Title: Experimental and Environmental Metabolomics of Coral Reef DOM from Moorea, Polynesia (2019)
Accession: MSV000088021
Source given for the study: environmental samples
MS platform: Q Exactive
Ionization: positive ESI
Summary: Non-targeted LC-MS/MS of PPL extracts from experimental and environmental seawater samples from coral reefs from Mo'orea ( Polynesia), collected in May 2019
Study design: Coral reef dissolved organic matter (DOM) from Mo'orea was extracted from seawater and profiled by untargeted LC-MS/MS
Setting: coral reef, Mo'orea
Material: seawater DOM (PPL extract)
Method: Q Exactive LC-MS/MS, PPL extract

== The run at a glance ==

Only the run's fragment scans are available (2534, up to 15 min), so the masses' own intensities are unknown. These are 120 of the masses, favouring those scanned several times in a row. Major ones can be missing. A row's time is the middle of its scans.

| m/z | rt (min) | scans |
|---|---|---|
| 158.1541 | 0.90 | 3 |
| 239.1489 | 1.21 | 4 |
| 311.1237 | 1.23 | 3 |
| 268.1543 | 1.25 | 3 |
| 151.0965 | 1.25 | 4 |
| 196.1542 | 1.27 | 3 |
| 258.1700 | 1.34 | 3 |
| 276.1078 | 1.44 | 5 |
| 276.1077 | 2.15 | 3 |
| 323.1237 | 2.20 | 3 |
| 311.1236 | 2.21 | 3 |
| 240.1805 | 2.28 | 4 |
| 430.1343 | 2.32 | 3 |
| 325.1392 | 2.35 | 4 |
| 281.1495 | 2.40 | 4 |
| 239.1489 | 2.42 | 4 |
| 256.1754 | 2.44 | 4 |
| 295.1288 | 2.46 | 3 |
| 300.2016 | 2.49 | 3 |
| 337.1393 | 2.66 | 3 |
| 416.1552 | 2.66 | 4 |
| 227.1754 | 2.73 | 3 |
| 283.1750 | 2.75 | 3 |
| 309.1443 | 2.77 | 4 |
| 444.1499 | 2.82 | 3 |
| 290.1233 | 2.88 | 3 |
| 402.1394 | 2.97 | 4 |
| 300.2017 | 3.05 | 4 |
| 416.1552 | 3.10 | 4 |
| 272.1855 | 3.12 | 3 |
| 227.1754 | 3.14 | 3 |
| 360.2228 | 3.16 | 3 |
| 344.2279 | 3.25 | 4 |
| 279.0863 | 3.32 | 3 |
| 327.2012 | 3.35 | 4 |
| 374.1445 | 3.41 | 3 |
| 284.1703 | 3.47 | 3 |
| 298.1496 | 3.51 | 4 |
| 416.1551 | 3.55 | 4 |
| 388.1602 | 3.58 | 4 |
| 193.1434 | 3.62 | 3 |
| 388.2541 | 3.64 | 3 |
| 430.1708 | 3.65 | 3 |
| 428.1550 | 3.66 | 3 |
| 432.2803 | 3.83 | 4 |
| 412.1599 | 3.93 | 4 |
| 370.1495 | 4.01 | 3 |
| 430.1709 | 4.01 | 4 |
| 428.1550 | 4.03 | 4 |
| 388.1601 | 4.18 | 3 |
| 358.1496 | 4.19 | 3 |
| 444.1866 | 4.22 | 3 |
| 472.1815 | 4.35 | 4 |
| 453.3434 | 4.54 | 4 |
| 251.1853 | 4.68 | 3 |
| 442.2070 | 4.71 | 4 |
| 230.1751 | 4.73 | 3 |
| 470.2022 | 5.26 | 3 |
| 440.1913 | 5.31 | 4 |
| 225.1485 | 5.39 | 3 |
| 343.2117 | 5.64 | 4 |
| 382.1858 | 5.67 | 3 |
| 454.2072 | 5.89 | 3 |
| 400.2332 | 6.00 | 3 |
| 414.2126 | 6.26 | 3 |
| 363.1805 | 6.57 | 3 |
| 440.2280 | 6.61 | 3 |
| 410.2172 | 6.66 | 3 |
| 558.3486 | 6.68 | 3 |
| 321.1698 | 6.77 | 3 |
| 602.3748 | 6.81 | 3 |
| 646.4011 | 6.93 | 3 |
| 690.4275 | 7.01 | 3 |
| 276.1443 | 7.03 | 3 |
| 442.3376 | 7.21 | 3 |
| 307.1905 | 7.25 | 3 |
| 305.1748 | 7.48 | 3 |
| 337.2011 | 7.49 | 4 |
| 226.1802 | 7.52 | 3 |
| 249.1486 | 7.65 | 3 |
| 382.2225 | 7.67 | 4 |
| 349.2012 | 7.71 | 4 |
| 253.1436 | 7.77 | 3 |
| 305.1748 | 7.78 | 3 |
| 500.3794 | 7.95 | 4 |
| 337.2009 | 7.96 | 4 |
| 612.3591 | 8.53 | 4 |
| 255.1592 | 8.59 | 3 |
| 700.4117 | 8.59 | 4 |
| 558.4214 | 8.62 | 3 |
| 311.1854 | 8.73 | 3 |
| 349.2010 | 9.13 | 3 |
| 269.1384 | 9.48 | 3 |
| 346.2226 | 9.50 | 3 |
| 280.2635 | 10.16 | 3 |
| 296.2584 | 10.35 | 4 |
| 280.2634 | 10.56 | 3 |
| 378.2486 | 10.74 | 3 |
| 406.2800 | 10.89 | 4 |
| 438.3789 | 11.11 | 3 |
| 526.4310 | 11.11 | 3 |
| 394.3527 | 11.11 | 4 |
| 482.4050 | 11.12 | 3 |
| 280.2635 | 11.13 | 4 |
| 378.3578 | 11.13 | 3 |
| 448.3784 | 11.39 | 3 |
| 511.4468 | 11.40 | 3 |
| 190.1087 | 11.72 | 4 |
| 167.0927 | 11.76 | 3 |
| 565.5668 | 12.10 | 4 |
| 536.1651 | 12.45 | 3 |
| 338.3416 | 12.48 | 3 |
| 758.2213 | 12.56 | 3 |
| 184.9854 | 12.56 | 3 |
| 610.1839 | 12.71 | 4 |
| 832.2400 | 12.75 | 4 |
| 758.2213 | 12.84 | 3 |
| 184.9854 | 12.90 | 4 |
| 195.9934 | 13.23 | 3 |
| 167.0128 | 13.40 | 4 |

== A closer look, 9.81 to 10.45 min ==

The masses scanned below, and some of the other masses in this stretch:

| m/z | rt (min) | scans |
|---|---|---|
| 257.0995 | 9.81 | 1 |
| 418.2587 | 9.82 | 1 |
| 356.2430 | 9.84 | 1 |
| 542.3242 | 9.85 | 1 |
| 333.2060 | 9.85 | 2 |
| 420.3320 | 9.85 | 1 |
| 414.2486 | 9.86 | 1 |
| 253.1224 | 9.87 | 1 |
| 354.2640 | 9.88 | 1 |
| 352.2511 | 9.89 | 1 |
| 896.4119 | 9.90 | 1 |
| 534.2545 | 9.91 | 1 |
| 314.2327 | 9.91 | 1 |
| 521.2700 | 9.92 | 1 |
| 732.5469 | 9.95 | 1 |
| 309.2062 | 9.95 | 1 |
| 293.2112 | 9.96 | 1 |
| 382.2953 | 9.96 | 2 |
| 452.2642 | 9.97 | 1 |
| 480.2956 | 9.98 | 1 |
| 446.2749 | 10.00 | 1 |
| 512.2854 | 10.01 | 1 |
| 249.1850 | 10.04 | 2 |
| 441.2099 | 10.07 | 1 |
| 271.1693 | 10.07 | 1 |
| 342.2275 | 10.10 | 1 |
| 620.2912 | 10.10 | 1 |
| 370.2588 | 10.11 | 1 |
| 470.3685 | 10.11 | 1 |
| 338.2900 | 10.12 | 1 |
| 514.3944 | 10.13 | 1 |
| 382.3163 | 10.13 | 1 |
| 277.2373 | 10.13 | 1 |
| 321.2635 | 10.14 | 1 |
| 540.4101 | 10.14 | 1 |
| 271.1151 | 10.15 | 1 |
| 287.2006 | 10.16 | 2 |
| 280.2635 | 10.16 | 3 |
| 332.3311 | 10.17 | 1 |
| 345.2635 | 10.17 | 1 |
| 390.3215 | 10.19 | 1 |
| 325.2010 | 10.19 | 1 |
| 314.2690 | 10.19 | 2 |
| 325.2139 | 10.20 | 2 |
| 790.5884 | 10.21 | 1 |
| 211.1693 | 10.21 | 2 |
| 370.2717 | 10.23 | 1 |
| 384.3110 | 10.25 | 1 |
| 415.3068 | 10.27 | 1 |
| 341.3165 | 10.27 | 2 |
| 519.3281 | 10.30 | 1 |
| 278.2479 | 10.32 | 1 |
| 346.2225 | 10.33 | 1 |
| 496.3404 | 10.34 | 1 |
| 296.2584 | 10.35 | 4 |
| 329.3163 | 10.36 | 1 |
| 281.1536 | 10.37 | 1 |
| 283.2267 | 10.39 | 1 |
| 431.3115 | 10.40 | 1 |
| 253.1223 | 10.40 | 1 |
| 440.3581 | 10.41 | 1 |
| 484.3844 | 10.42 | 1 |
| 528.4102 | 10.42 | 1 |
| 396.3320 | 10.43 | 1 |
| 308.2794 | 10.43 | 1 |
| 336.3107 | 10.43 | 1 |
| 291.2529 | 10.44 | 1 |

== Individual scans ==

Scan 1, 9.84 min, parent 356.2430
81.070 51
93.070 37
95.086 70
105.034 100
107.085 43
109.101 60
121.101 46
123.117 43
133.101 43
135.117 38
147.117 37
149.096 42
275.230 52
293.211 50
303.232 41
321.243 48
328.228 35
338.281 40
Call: Best ion formula, uncertain: C19H34NO5+. Confidence 0.87.
Assigned peaks:
  81.070: C6H9+
  93.070: C7H9+
  95.086: C7H11+
  105.034: C7H5O+
  107.085: C8H11+
  109.101: C8H13+
  121.101: C9H13+
  123.117: C9H15+
  133.101: C10H13+
  135.117: C10H15+
  147.117: C11H15+
  149.096: C10H13O+
  293.211: C18H29O3+ (CH5NO2 lost)

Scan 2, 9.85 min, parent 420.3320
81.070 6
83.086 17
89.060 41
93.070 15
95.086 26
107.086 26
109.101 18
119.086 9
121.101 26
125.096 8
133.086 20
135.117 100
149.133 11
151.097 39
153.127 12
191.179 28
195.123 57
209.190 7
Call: C22H46NO6+; most likely C22H42O6 as [M+NH4]+. No structure assigned. Confidence 0.90.
Assigned peaks:
  81.070: C6H9+
  83.086: C6H11+
  93.070: C7H9+
  95.086: C7H11+
  107.086: C8H11+
  109.101: C8H13+
  119.086: C9H11+
  121.101: C9H13+
  125.096: C8H13O+
  135.117: C10H15+
  149.133: C11H17+
  151.097: C6H15O4+
  153.127: C10H17O+
  191.179: C14H23+
  195.123: C8H19O5+
  209.190: C14H25O+

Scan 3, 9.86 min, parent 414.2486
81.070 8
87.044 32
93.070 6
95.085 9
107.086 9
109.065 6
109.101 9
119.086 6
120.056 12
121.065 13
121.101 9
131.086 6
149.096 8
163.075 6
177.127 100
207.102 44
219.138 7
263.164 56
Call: C21H36NO7+; most likely C21H32O7 as [M+NH4]+. No structure assigned. Confidence 0.84. Class: Benzene and substituted derivatives.
Assigned peaks:
  81.070: C6H9+
  87.044: C4H7O2+
  93.070: C7H9+
  95.085: C7H11+
  107.086: C8H11+
  109.065: C7H9O+
  109.101: C8H13+
  119.086: C9H11+
  121.065: C8H9O+
  121.101: C9H13+
  131.086: C10H11+
  149.096: C10H13O+
  163.075: C10H11O2+
  177.127: C12H17O+
  207.102: C12H15O3+
  219.138: C14H19O2+ (C7H17NO5 lost)
  263.164: C16H23O3+ (C5H13NO4 lost)

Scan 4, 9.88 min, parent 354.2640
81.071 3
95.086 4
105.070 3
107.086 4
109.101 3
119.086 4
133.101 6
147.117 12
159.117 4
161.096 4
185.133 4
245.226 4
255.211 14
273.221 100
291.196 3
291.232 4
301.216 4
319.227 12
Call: Level 3: related to the [M+NH4]+ ion of 1-Naphthalenepentanoic acid, decahydro-5-(methoxycarbonyl)-beta,5,8a-trimethyl-2-methylene-, C=C1CCC2C(C)(C(=O)OC)CCCC2(C)C1CCC(C)CC(=O)O, with -CH2 (-14.0157 Da). Formula C20H32O4, [M+NH4]+. The scaffold is a hypothesis.
Assigned peaks:
  81.071: C6H9+
  95.086: C7H11+
  105.070: C8H9+
  107.086: C8H11+
  109.101: C8H13+
  119.086: C9H11+
  133.101: C10H13+
  147.117: C11H15+
  159.117: C12H15+
  185.133: C14H17+
  245.226: C18H29+ (C2H7NO4 lost)
  255.211: C19H27+
  273.221: C19H29O+
  291.232: C19H31O2+ (CH5NO2 lost)
  301.216: C20H29O2+ (2 H2O + NH3 lost)
  319.227: C20H31O3+ (H2O + NH3 lost)

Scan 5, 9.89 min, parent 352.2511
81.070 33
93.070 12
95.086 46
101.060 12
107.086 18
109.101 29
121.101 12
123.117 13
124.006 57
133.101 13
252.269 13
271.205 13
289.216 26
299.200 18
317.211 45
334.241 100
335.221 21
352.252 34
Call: C17H38NO4S+; most likely C17H37NO4S as [M+H]+. No structure assigned. This scan alone may not settle the call. Confidence 0.84.
Assigned peaks:
  81.070: C6H9+
  93.070: C7H9+
  95.086: C7H11+
  101.060: C5H9O2+
  107.086: C8H11+
  109.101: C8H13+
  121.101: C9H13+
  123.117: C9H15+
  124.006: C2H6NO3S+
  133.101: C10H13+
  252.269: C17H34N+
  334.241: C17H36NO3S+ (H2O lost)
  352.252: C17H38NO4S+ precursor

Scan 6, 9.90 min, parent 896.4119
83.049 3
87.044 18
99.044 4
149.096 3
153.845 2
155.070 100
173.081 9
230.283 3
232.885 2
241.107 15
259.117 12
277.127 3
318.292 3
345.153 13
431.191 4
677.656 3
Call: [M+NH4]+ of C40H62O21, probably CC(O)CC(=O)OC(C)CC(=O)OC(C)CC(=O)OC(C)CC(=O)OC(C)CC(=O)OC(C)CC(=O)OC(C)CC(=O)OC(C)CC(=O)OC(C)CC(=O)OC(C)CC(=O)O. Confidence 0.70. Class: Carboxylic acids and derivatives.
Assigned peaks:
  87.044: C4H7O2+
  155.070: C8H11O3+
  173.081: C8H13O4+
  241.107: C12H17O5+
  259.117: C12H19O6+
  431.191: C20H31O10+
Possible structures for C40H62O21 [M+NH4]+ (probability):
  CC(O)CC(=O)OC(C)CC(=O)OC(C)CC(=O)OC(C)CC(=O)OC(C)CC(=O)OC(C)CC(=O)OC(C)CC(=O)OC(C)CC(=O)OC(C)CC(=O)OC(C)CC(=O)O (0.70)
  something else (0.30)

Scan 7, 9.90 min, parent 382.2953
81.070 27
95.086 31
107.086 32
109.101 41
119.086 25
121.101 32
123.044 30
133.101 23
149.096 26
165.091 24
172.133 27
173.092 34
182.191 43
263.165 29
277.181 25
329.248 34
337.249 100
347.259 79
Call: Neutral losses: H2O + NH3 to 347.259. Low-mass fragments fit 173.092 C7H13N2O3+, 172.133 C9H18NO2+, 165.091 C10H13O2+, 149.096 C10H13O+, 133.101 C10H13+, 123.044 C7H7O2+, 121.101 C9H13+, 119.086 C9H11+, 109.101 C8H13+, 107.086 C8H11+, 95.086 C7H11+, 81.070 C6H9+. No formula scored well. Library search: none.

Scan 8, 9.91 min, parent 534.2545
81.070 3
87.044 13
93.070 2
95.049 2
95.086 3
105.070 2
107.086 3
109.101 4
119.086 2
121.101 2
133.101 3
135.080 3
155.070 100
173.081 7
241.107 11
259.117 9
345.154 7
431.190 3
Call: Tentatively CC1CC(=O)OC(C)CC(=O)OC(C)CC(=O)OC(C)CC(=O)OC(C)CC(=O)OC(C)CC(=O)O1 (C24H36O12, [M+NH4]+). Confidence 0.58.
Assigned peaks:
  87.044: C4H7O2+
  155.070: C8H11O3+
  173.081: C8H13O4+
  241.107: C12H17O5+
  259.117: C12H19O6+
  345.154: C16H25O8+ (C8H15NO4 lost)
Possible structures for C24H36O12 [M+NH4]+ (probability):
  CC1CC(=O)OC(C)CC(=O)OC(C)CC(=O)OC(C)CC(=O)OC(C)CC(=O)OC(C)CC(=O)O1 (0.58)
  CCC1OC(=O)C(CC)OC(=O)C(CC)OC(=O)C(CC)OC(=O)C(CC)OC(=O)C(CC)OC1=O (0.09)
  something else (0.33)

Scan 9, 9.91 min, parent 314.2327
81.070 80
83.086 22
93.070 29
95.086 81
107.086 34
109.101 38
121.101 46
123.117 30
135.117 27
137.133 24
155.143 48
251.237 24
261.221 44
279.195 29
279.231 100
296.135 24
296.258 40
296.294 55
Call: C17H32NO4+; most likely C17H28O4 as [M+NH4]+. No structure assigned. Confidence 0.89.
Assigned peaks:
  81.070: C6H9+
  83.086: C6H11+
  93.070: C7H9+
  95.086: C7H11+
  107.086: C8H11+
  109.101: C8H13+
  121.101: C9H13+ (C8H19NO4 lost)
  123.117: C9H15+ (C8H17NO4 lost)
  135.117: C10H15+ (C7H17NO4 lost)
  137.133: C10H17+ (C7H15NO4 lost)
  155.143: C10H19O+ (C7H13NO3 lost)
  279.195: C17H27O3+ (H2O + NH3 lost)

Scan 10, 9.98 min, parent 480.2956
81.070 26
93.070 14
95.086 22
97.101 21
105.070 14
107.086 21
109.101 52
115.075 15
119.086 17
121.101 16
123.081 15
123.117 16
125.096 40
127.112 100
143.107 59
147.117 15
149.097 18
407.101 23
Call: Ion formula C26H42NO7+; adduct and structure open. Confidence 0.98.
Assigned peaks:
  81.070: C6H9+
  93.070: C7H9+
  95.086: C7H11+
  97.101: C7H13+
  105.070: C8H9+
  107.086: C8H11+
  109.101: C8H13+
  115.075: C6H11O2+
  119.086: C9H11+
  121.101: C9H13+
  123.081: C8H11O+
  123.117: C9H15+
  125.096: C8H13O+
  127.112: C8H15O+
  143.107: C8H15O2+
  147.117: C11H15+
  149.097: C10H13O+

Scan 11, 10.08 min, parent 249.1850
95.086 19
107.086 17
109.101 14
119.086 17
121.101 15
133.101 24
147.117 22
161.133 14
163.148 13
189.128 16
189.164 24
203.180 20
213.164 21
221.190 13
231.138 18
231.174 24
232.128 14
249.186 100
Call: Ion formula C16H25O2+; adduct and structure open. Confidence 1.00.
Assigned peaks:
  95.086: C7H11+ (C9H14O2 lost)
  107.086: C8H11+ (C8H14O2 lost)
  109.101: C8H13+ (C8H12O2 lost)
  119.086: C9H11+ (C7H14O2 lost)
  121.101: C9H13+ (C7H12O2 lost)
  133.101: C10H13+ (C6H12O2 lost)
  147.117: C11H15+ (C5H10O2 lost)
  161.133: C12H17+ (C4H8O2 lost)
  163.148: C12H19+ (C4H6O2 lost)
  189.128: C13H17O+ (C3H8O lost)
  189.164: C14H21+ (C2H4O2 lost)
  203.180: C15H23+ (CH2O2 lost)
  213.164: C16H21+ (2 H2O lost)
  221.190: C15H25O+ (CO lost)
  231.174: C16H23O+ (H2O lost)
  249.186: C16H25O2+ precursor

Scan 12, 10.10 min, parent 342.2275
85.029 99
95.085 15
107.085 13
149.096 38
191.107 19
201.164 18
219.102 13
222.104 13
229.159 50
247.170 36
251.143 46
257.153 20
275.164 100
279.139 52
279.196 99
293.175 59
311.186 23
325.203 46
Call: C18H32NO5+; most likely C18H28O5 as [M+NH4]+. No structure assigned. Confidence 0.97.
Assigned peaks:
  85.029: C4H5O2+
  95.085: C7H11+
  107.085: C8H11+
  149.096: C10H13O+ (C8H19NO4 lost)
  201.164: C15H21+
  229.159: C16H21O+
  247.170: C16H23O2+
  257.153: C17H21O2+
  275.164: C17H23O3+
  279.196: C17H27O3+ (CH5NO2 lost)
  293.175: C17H25O4+
  311.186: C17H27O5+ (CH5N lost)

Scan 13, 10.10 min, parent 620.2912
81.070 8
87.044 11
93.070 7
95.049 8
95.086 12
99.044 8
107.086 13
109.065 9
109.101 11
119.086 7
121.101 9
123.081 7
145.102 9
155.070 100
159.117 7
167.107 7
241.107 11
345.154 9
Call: [M+NH4]+ of C28H42O14; a weak lead is CC1CC(=O)OC(C)CC(=O)OC(C)CC(=O)OC(C)CC(=O)OC(C)CC(=O)OC(C)CC(=O)OC(C)CC(=O)O1 or something close to it. Confidence 0.51.
Assigned peaks:
  81.070: C6H9+
  87.044: C4H7O2+
  93.070: C7H9+
  95.049: C6H7O+
  95.086: C7H11+
  99.044: C5H7O2+
  107.086: C8H11+
  109.065: C7H9O+
  109.101: C8H13+
  119.086: C9H11+
  121.101: C9H13+
  123.081: C8H11O+
  145.102: C11H13+
  155.070: C8H11O3+
  159.117: C12H15+
  167.107: C10H15O2+
  241.107: C12H17O5+
  345.154: C16H25O8+
Possible structures for C28H42O14 [M+NH4]+ (probability):
  CC1CC(=O)OC(C)CC(=O)OC(C)CC(=O)OC(C)CC(=O)OC(C)CC(=O)OC(C)CC(=O)OC(C)CC(=O)O1 (0.42)
  CCC1OC(=O)C(CC)OC(=O)C(CC)OC(=O)C(CC)OC(=O)C(CC)OC(=O)C(CC)OC(=O)C(CC)OC1=O (0.03)
  something else (0.55)

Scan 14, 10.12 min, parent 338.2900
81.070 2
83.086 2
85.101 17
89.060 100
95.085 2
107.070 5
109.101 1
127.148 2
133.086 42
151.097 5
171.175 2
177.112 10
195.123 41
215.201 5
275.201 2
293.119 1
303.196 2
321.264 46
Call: C17H40NO5+; most likely C17H36O5 as [M+NH4]+. No structure assigned. Confidence 1.00. Class: Organooxygen compounds.
Assigned peaks:
  85.101: C6H13+
  107.070: C4H11O3+
  151.097: C6H15O4+ (C11H25NO lost)
  195.123: C8H19O5+ (C9H21N lost)
  321.264: C17H37O5+ (NH3 lost)
Possible structures for C17H36O5 [M+NH4]+ (probability):
  2-[2-[2-(2-nonoxyethoxy)ethoxy]ethoxy]ethanol, CCCCCCCCCOCCOCCOCCOCCO (0.34)
  2-[2-[2-[2-(7-methyloctoxy)ethoxy]ethoxy]ethoxy]ethanol, CC(C)CCCCCCOCCOCCOCCOCCO (0.06)
  something else (0.60)

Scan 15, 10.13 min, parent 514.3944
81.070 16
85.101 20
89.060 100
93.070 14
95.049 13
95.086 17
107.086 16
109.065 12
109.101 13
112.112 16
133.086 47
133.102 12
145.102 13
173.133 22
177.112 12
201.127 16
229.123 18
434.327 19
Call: C25H56NO9+; most likely C25H52O9 as [M+NH4]+. No structure assigned. Confidence 0.95. Class: Organooxygen compounds.
Assigned peaks:
  81.070: C6H9+
  85.101: C6H13+
  89.060: C4H9O2+
  93.070: C7H9+
  95.049: C6H7O+
  95.086: C7H11+
  107.086: C8H11+
  109.065: C7H9O+
  109.101: C8H13+
  133.086: C6H13O3+
  133.102: C10H13+
  145.102: C11H13+
  173.133: C13H17+
  177.112: C8H17O4+
  201.127: C14H17O+
  229.123: C15H17O2+
Possible structures for C25H52O9 [M+NH4]+ (probability):
  CCCCCCCCCOCCOCCOCCOCCOCCOCCOCCOCCO (0.27)
  something else (0.73)

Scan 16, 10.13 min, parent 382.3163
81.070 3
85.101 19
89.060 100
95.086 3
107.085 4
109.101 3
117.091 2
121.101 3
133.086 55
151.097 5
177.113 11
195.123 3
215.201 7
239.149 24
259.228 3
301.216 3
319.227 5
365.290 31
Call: C19H44NO6+; most likely C19H40O6 as [M+NH4]+. No structure assigned. Confidence 0.98. Class: Organooxygen compounds.
Assigned peaks:
  85.101: C6H13+
  89.060: C4H9O2+
  107.085: C8H11+
  133.086: C6H13O3+
  151.097: C6H15O4+
  177.113: C8H17O4+
  239.149: C10H23O6+ (C9H21N lost)
  365.290: C19H41O6+ (NH3 lost)

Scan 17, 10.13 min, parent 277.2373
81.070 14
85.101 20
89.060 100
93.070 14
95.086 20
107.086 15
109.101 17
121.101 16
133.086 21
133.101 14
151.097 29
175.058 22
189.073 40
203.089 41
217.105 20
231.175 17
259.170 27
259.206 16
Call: C15H33O4+; most likely C15H32O4 as [M+H]+. No structure assigned. Confidence 0.98.
Assigned peaks:
  81.070: C6H9+
  85.101: C6H13+ (C9H20O4 lost)
  93.070: C7H9+
  95.086: C7H11+
  107.086: C8H11+
  109.101: C8H13+
  121.101: C9H13+
  133.101: C10H13+
  151.097: C6H15O4+ (C9H18 lost)
Possible structures for C15H32O4 [M+H]+ (probability):
  2-[2-(2-nonoxyethoxy)ethoxy]ethanol, CCCCCCCCCOCCOCCOCCO (0.16)
  something else (0.84)

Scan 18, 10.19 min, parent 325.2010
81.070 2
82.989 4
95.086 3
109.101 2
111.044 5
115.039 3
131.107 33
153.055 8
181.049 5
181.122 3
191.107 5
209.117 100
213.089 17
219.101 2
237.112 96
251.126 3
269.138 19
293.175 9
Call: C18H29O5+; most likely C18H28O5 as [M+H]+. No structure assigned. Confidence 0.90.
Assigned peaks:
  111.044: C6H7O2+
  131.107: C7H15O2+ (C11H14O3 lost)
  153.055: C8H9O3+ (C10H20O2 lost)
  181.049: C9H9O4+ (C9H20O lost)
  191.107: C12H15O2+ (C6H14O3 lost)
  209.117: C12H17O3+ (C6H12O2 lost)
  237.112: C13H17O4+ (C5H12O lost)
  269.138: C14H21O5+ (C4H8 lost)
  293.175: C17H25O4+ (CH4O lost)

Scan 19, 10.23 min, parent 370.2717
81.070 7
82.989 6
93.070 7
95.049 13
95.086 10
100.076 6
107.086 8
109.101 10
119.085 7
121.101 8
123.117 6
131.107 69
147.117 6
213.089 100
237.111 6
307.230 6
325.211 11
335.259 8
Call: Low-mass fragments fit 147.117 C11H15+, 131.107 C7H15O2+, 123.117 C9H15+, 121.101 C9H13+, 119.085 C9H11+, 109.101 C8H13+, 107.086 C8H11+, 100.076 C5H10NO+, 95.086 C7H11+, 95.049 C6H7O+, 93.070 C7H9+, 81.070 C6H9+. No formula scored well. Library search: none.

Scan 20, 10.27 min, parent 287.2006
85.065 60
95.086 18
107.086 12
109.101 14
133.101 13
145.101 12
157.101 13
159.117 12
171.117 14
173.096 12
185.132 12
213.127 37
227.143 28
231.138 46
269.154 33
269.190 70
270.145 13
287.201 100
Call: Ion formula C19H27O2+; adduct and structure open. Confidence 1.00.
Assigned peaks:
  85.065: C5H9O+
  95.086: C7H11+ (C12H16O2 lost)
  107.086: C8H11+ (C11H16O2 lost)
  109.101: C8H13+ (C11H14O2 lost)
  133.101: C10H13+ (C9H14O2 lost)
  145.101: C11H13+ (C8H14O2 lost)
  157.101: C12H13+ (C7H14O2 lost)
  159.117: C12H15+ (C7H12O2 lost)
  171.117: C13H15+ (C6H12O2 lost)
  173.096: C12H13O+ (C7H14O lost)
  185.132: C14H17+ (C5H10O2 lost)
  213.127: C15H17O+ (C4H10O lost)
  227.143: C16H19O+ (C3H8O lost)
  231.138: C15H19O2+ (C4H8 lost)
  269.190: C19H25O+ (H2O lost)
  287.201: C19H27O2+ precursor

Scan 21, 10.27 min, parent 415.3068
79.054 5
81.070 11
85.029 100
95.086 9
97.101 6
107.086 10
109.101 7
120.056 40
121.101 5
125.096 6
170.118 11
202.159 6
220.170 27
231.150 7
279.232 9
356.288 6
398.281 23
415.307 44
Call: Best ion formula, uncertain: C24H39N4O2+. Confidence 0.88.
Assigned peaks:
  79.054: C6H7+
  81.070: C6H9+
  85.029: C4H5O2+
  95.086: C7H11+
  97.101: C7H13+
  107.086: C8H11+
  109.101: C8H13+
  120.056: C6H6N3+
  121.101: C9H13+
  125.096: C8H13O+
  170.118: C9H16NO2+
  202.159: C14H20N+
  220.170: C14H22NO+ (C10H17N3O lost)
  231.150: C14H19N2O+ (C10H20N2O lost)
  279.232: C18H31O2+ (C6H8N4 lost)
  398.281: C24H36N3O2+ (NH3 lost)
  415.307: C24H39N4O2+ precursor

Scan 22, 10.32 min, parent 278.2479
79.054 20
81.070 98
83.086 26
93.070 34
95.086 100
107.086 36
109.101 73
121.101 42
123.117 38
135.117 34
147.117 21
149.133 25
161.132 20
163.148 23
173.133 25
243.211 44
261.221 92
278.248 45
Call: Ion formula C18H32NO+; adduct and structure open. Confidence 0.96.
Assigned peaks:
  79.054: C6H7+ (C12H25NO lost)
  81.070: C6H9+ (C12H23NO lost)
  83.086: C6H11+ (C12H21NO lost)
  93.070: C7H9+ (C11H23NO lost)
  95.086: C7H11+ (C11H21NO lost)
  107.086: C8H11+ (C10H21NO lost)
  109.101: C8H13+ (C10H19NO lost)
  121.101: C9H13+ (C9H19NO lost)
  123.117: C9H15+ (C9H17NO lost)
  135.117: C10H15+ (C8H17NO lost)
  147.117: C11H15+ (C7H17NO lost)
  149.133: C11H17+ (C7H15NO lost)
  161.132: C12H17+ (C6H15NO lost)
  163.148: C12H19+ (C6H13NO lost)
  243.211: C18H27+ (H2O + NH3 lost)
  261.221: C18H29O+ (NH3 lost)
  278.248: C18H32NO+ precursor

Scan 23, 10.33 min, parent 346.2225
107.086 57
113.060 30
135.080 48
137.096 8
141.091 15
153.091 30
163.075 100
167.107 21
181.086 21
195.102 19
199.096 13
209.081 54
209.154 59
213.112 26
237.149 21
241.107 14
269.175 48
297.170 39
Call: C17H32NO6+; most likely C17H28O6 as [M+NH4]+. No structure assigned. Confidence 0.99.
Assigned peaks:
  107.086: C8H11+
  113.060: C6H9O2+
  135.080: C9H11O+
  137.096: C9H13O+
  141.091: C8H13O2+
  153.091: C9H13O2+ (C8H19NO4 lost)
  163.075: C10H11O2+
  167.107: C10H15O2+ (C7H17NO4 lost)
  181.086: C10H13O3+
  199.096: C10H15O4+ (C7H17NO2 lost)
  209.154: C13H21O2+ (C4H11NO4 lost)
  213.112: C11H17O4+ (C6H15NO2 lost)
  237.149: C14H21O3+
  269.175: C15H25O4+ (C2H7NO2 lost)
  297.170: C16H25O5+

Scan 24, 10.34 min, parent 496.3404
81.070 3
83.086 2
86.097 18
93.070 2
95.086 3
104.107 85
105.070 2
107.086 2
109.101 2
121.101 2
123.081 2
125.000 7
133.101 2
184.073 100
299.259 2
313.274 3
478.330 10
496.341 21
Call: LPC 16:0, C24H50NO7P, [M+H]+; lysophosphatidylcholine by its class-specific fragments. Branching and the place of the chain on the backbone are not determined.
Assigned peaks:
  86.097: C5H12N+
  104.107: C5H14NO+
  125.000: C2H6O4P+
  184.073: C5H15NO4P+
  478.330: C24H49NO6P+ (H2O lost)
  496.341: C24H51NO7P+ precursor

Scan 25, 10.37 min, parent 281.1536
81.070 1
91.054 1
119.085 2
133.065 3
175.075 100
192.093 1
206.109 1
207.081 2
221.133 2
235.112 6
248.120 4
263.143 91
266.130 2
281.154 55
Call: C19H21O2+; most likely C19H20O2 as [M+H]+. No structure assigned. Confidence 0.84.
Assigned peaks:
  175.075: C11H11O2+ (C8H10 lost)
  235.112: C17H15O+ (C2H6O lost)
  263.143: C19H19O+ (H2O lost)
  281.154: C19H21O2+ precursor

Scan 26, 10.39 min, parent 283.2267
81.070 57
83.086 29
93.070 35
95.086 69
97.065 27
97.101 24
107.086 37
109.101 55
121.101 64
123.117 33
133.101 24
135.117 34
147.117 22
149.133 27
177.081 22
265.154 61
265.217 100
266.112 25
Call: Ion formula C17H31O3+; adduct and structure open. Confidence 0.99.
Assigned peaks:
  81.070: C6H9+
  83.086: C6H11+
  93.070: C7H9+ (C10H22O3 lost)
  95.086: C7H11+ (C10H20O3 lost)
  97.065: C6H9O+ (C11H22O2 lost)
  97.101: C7H13+ (C10H18O3 lost)
  107.086: C8H11+ (C9H20O3 lost)
  109.101: C8H13+ (C9H18O3 lost)
  121.101: C9H13+ (C8H18O3 lost)
  123.117: C9H15+ (C8H16O3 lost)
  133.101: C10H13+
  135.117: C10H15+ (C7H16O3 lost)
  147.117: C11H15+
  149.133: C11H17+ (C6H14O3 lost)
  265.217: C17H29O2+ (H2O lost)

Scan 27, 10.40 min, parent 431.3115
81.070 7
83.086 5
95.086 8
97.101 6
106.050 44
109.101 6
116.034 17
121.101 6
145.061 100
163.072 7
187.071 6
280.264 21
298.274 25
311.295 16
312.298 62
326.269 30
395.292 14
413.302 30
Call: C22H43N2O6+; most likely C22H42N2O6 as [M+H]+. No structure assigned. Confidence 1.00. Class: Carboxylic acids and derivatives.
Assigned peaks:
  81.070: C6H9+
  83.086: C6H11+
  95.086: C7H11+
  97.101: C7H13+
  106.050: C3H8NO3+
  109.101: C8H13+
  116.034: C4H6NO3+
  121.101: C9H13+
  145.061: C5H9N2O3+
  163.072: C5H11N2O4+
  187.071: C7H11N2O4+
  280.264: C18H34NO+ (C4H9NO5 lost)
  298.274: C18H36NO2+ (C4H7NO4 lost)
  311.295: C20H39O2+ (C2H4N2O4 lost)
  326.269: C19H36NO3+ (C3H7NO3 lost)
Possible structures for C22H42N2O6 [M+H]+ (probability):
  N-3-hydroxy-13-methyl-hexadecanoyl glycyl-serine, CC(C)CCCCCCCCCCCC(O)CC(=O)NCC(=O)NC(CO)C(=O)O (0.12)
  CCCCCCCCCCCCCCC(O)CC(=O)NCC(=O)NC(CO)C(=O)O (in silico) (0.05)
  something else (0.83)

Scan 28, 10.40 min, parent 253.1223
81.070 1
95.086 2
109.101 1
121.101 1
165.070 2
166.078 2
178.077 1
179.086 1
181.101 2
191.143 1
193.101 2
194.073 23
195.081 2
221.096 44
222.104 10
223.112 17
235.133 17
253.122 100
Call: Ion formula C17H17O2+; adduct and structure open. Confidence 0.99.
Assigned peaks:
  165.070: C13H9+ (C4H8O2 lost)
  181.101: C14H13+ (C3H4O2 lost)
  193.101: C15H13+ (C2H4O2 lost)
  194.073: C14H10O+•
  195.081: C14H11O+ (C3H6O lost)
  221.096: C16H13O+ (CH4O lost)
  222.104: C16H14O+•
  223.112: C16H15O+ (CH2O lost)
  253.122: C17H17O2+ precursor

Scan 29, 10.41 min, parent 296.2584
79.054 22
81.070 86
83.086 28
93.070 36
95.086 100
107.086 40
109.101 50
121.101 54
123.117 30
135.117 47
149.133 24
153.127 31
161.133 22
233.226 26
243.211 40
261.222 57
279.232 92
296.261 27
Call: Ion formula C18H34NO2+; adduct and structure open. Confidence 1.00.
Assigned peaks:
  79.054: C6H7+
  81.070: C6H9+
  83.086: C6H11+
  93.070: C7H9+
  95.086: C7H11+
  107.086: C8H11+ (C10H23NO2 lost)
  109.101: C8H13+ (C10H21NO2 lost)
  121.101: C9H13+ (C9H21NO2 lost)
  123.117: C9H15+ (C9H19NO2 lost)
  135.117: C10H15+ (C8H19NO2 lost)
  149.133: C11H17+ (C7H17NO2 lost)
  153.127: C10H17O+ (C8H17NO lost)
  161.133: C12H17+
  233.226: C17H29+ (CH5NO2 lost)
  243.211: C18H27+ (2 H2O + NH3 lost)
  261.222: C18H29O+ (H2O + NH3 lost)
  279.232: C18H31O2+ (NH3 lost)
  296.261: C18H34NO2+ precursor

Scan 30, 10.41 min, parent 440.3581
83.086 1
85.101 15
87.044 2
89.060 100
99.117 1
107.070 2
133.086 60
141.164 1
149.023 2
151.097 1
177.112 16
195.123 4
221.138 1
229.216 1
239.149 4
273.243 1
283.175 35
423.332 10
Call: C22H50NO7+; most likely C22H46O7 as [M+NH4]+. No structure assigned. Confidence 0.99. Class: Organooxygen compounds.
Assigned peaks:
  85.101: C6H13+
  89.060: C4H9O2+
  133.086: C6H13O3+
  177.112: C8H17O4+
  283.175: C12H27O7+ (C10H23N lost)
  423.332: C22H47O7+ (NH3 lost)
Possible structures for C22H46O7 [M+NH4]+ (probability):
  CCCCCCCCCCOCCOCCOCCOCCOCCOCCO (0.45)
  CC(C)CCCCCCCOCCOCCOCCOCCOCCOCCO (0.06)
  something else (0.49)

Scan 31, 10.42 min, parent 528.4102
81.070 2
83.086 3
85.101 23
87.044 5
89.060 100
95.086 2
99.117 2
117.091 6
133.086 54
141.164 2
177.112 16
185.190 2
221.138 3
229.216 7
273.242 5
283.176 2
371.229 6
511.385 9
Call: C26H58NO9+; most likely C26H54O9 as [M+NH4]+. No structure assigned. Confidence 1.00. Class: Organooxygen compounds.
Assigned peaks:
  85.101: C6H13+
  87.044: C4H7O2+
  89.060: C4H9O2+
  117.091: C6H13O2+
  133.086: C6H13O3+
  177.112: C8H17O4+
  229.216: C14H29O2+
  273.242: C16H33O3+
  371.229: C16H35O9+ (C10H23N lost)
  511.385: C26H55O9+ (NH3 lost)
Possible structures for C26H54O9 [M+NH4]+ (probability):
  CCCCCCCCCCOCCOCCOCCOCCOCCOCCOCCOCCO (0.46)
  CC(C)CCCCCCCOCCOCCOCCOCCOCCOCCOCCOCCO (0.05)
  something else (0.49)

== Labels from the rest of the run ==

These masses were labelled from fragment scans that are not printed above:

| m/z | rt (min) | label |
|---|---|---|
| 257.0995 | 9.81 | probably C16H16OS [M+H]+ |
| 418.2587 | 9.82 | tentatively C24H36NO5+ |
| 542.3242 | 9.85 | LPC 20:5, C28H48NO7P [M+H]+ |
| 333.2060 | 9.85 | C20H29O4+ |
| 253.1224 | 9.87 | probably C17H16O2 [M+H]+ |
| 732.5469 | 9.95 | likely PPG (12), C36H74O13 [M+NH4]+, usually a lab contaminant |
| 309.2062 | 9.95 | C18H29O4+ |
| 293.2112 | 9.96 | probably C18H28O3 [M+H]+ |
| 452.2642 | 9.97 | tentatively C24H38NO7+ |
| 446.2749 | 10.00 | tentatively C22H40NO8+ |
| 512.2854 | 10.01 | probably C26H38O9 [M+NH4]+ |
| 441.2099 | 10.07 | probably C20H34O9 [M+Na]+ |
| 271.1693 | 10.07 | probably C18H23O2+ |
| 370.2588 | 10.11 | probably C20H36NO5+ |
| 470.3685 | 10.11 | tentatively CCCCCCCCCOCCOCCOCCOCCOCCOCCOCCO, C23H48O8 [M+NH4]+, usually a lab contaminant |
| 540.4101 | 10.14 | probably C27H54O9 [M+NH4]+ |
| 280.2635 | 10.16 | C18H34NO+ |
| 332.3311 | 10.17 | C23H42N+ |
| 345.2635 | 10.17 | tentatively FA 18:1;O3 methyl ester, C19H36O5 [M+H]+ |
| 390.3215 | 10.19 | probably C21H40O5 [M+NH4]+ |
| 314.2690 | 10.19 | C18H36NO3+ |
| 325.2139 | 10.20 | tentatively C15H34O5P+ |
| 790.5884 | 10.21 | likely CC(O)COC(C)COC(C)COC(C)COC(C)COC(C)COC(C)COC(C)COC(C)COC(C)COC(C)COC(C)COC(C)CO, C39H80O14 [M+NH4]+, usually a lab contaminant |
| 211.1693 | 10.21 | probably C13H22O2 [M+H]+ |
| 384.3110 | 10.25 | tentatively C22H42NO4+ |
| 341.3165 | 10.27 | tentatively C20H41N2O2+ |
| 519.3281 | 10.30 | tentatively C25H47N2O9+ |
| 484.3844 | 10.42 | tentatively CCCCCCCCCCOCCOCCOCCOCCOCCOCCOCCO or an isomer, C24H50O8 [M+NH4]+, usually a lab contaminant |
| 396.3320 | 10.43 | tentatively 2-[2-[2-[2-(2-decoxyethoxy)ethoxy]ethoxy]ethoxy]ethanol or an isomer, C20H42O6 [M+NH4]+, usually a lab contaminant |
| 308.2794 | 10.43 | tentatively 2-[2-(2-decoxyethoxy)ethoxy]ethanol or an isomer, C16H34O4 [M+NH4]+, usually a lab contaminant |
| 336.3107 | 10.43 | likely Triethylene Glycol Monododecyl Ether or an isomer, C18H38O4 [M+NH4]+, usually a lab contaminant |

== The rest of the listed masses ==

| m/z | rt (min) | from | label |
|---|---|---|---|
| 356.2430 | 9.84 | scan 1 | tentatively C19H34NO5+ |
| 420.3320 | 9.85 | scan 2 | probably C22H42O6 [M+NH4]+ |
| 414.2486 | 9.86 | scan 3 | probably C21H32O7 [M+NH4]+ |
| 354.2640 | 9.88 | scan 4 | probably C20H32O4 [M+NH4]+ |
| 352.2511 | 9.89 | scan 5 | probably C17H37NO4S [M+H]+ |
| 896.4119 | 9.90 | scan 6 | likely CC(O)CC(=O)OC(C)CC(=O)OC(C)CC(=O)OC(C)CC(=O)OC(C)CC(=O)OC(C)CC(=O)OC(C)CC(=O)OC(C)CC(=O)OC(C)CC(=O)OC(C)CC(=O)O, C40H62O21 [M+NH4]+ |
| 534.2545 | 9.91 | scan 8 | tentatively CC1CC(=O)OC(C)CC(=O)OC(C)CC(=O)OC(C)CC(=O)OC(C)CC(=O)OC(C)CC(=O)O1, C24H36O12 [M+NH4]+, usually a lab contaminant |
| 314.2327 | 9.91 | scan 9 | probably C17H28O4 [M+NH4]+ |
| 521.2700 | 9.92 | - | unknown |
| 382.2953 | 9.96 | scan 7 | unknown |
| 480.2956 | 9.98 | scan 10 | C26H42NO7+ |
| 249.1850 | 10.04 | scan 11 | C16H25O2+ |
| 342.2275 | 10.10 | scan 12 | probably C18H28O5 [M+NH4]+ |
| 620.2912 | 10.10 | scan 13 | tentatively CC1CC(=O)OC(C)CC(=O)OC(C)CC(=O)OC(C)CC(=O)OC(C)CC(=O)OC(C)CC(=O)OC(C)CC(=O)O1 or an isomer, C28H42O14 [M+NH4]+, usually a lab contaminant |
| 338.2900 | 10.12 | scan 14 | probably C17H36O5 [M+NH4]+, in a PEG-type series, so probably a contaminant |
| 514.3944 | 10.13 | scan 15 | probably C25H52O9 [M+NH4]+, in a PEG-type series, so probably a contaminant |
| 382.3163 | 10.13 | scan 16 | probably C19H40O6 [M+NH4]+, in a PEG-type series, so probably a contaminant |
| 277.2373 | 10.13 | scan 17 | probably C15H32O4 [M+H]+ |
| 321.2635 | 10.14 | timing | probably [M+H]+ of the molecule that gives 338.2900 (C17H36O5), in a PEG-type series, so probably a contaminant |
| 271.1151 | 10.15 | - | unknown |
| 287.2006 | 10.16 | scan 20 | C19H27O2+ |
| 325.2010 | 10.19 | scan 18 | probably C18H28O5 [M+H]+ |
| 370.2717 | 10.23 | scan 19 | unknown |
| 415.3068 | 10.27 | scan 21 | tentatively C24H39N4O2+ |
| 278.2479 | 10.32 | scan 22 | C18H32NO+ |
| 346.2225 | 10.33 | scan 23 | probably C17H28O6 [M+NH4]+ |
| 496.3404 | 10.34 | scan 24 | LPC 16:0, C24H50NO7P [M+H]+ |
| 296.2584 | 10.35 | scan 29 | C18H34NO2+ |
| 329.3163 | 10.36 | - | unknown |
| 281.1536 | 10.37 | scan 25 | probably C19H20O2 [M+H]+ |
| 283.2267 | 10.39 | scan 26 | C17H31O3+ |
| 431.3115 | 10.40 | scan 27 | probably C22H42N2O6 [M+H]+ |
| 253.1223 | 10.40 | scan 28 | C17H17O2+ |
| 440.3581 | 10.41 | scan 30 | probably C22H46O7 [M+NH4]+, in a PEG-type series, so probably a contaminant |
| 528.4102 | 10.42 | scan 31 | probably C26H54O9 [M+NH4]+, in a PEG-type series, so probably a contaminant |
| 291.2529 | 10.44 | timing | probably [M+H]+ of the molecule that gives 308.2794 (tentatively 2-[2-(2-decoxyethoxy)ethoxy]ethanol or an isomer), usually a lab contaminant |

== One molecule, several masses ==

- At 10.12 min, 2 masses probably come from one molecule, C17H36O5, in a PEG-type series, so probably a contaminant: 338.2900 [M+NH4]+ and 321.2635 [M+H]+.
- At 10.43 min, 2 masses probably come from one molecule, tentatively 2-[2-(2-decoxyethoxy)ethoxy]ethanol or an isomer (C16H34O4), usually a lab contaminant: 308.2794 [M+NH4]+ and 291.2529 [M+H]+.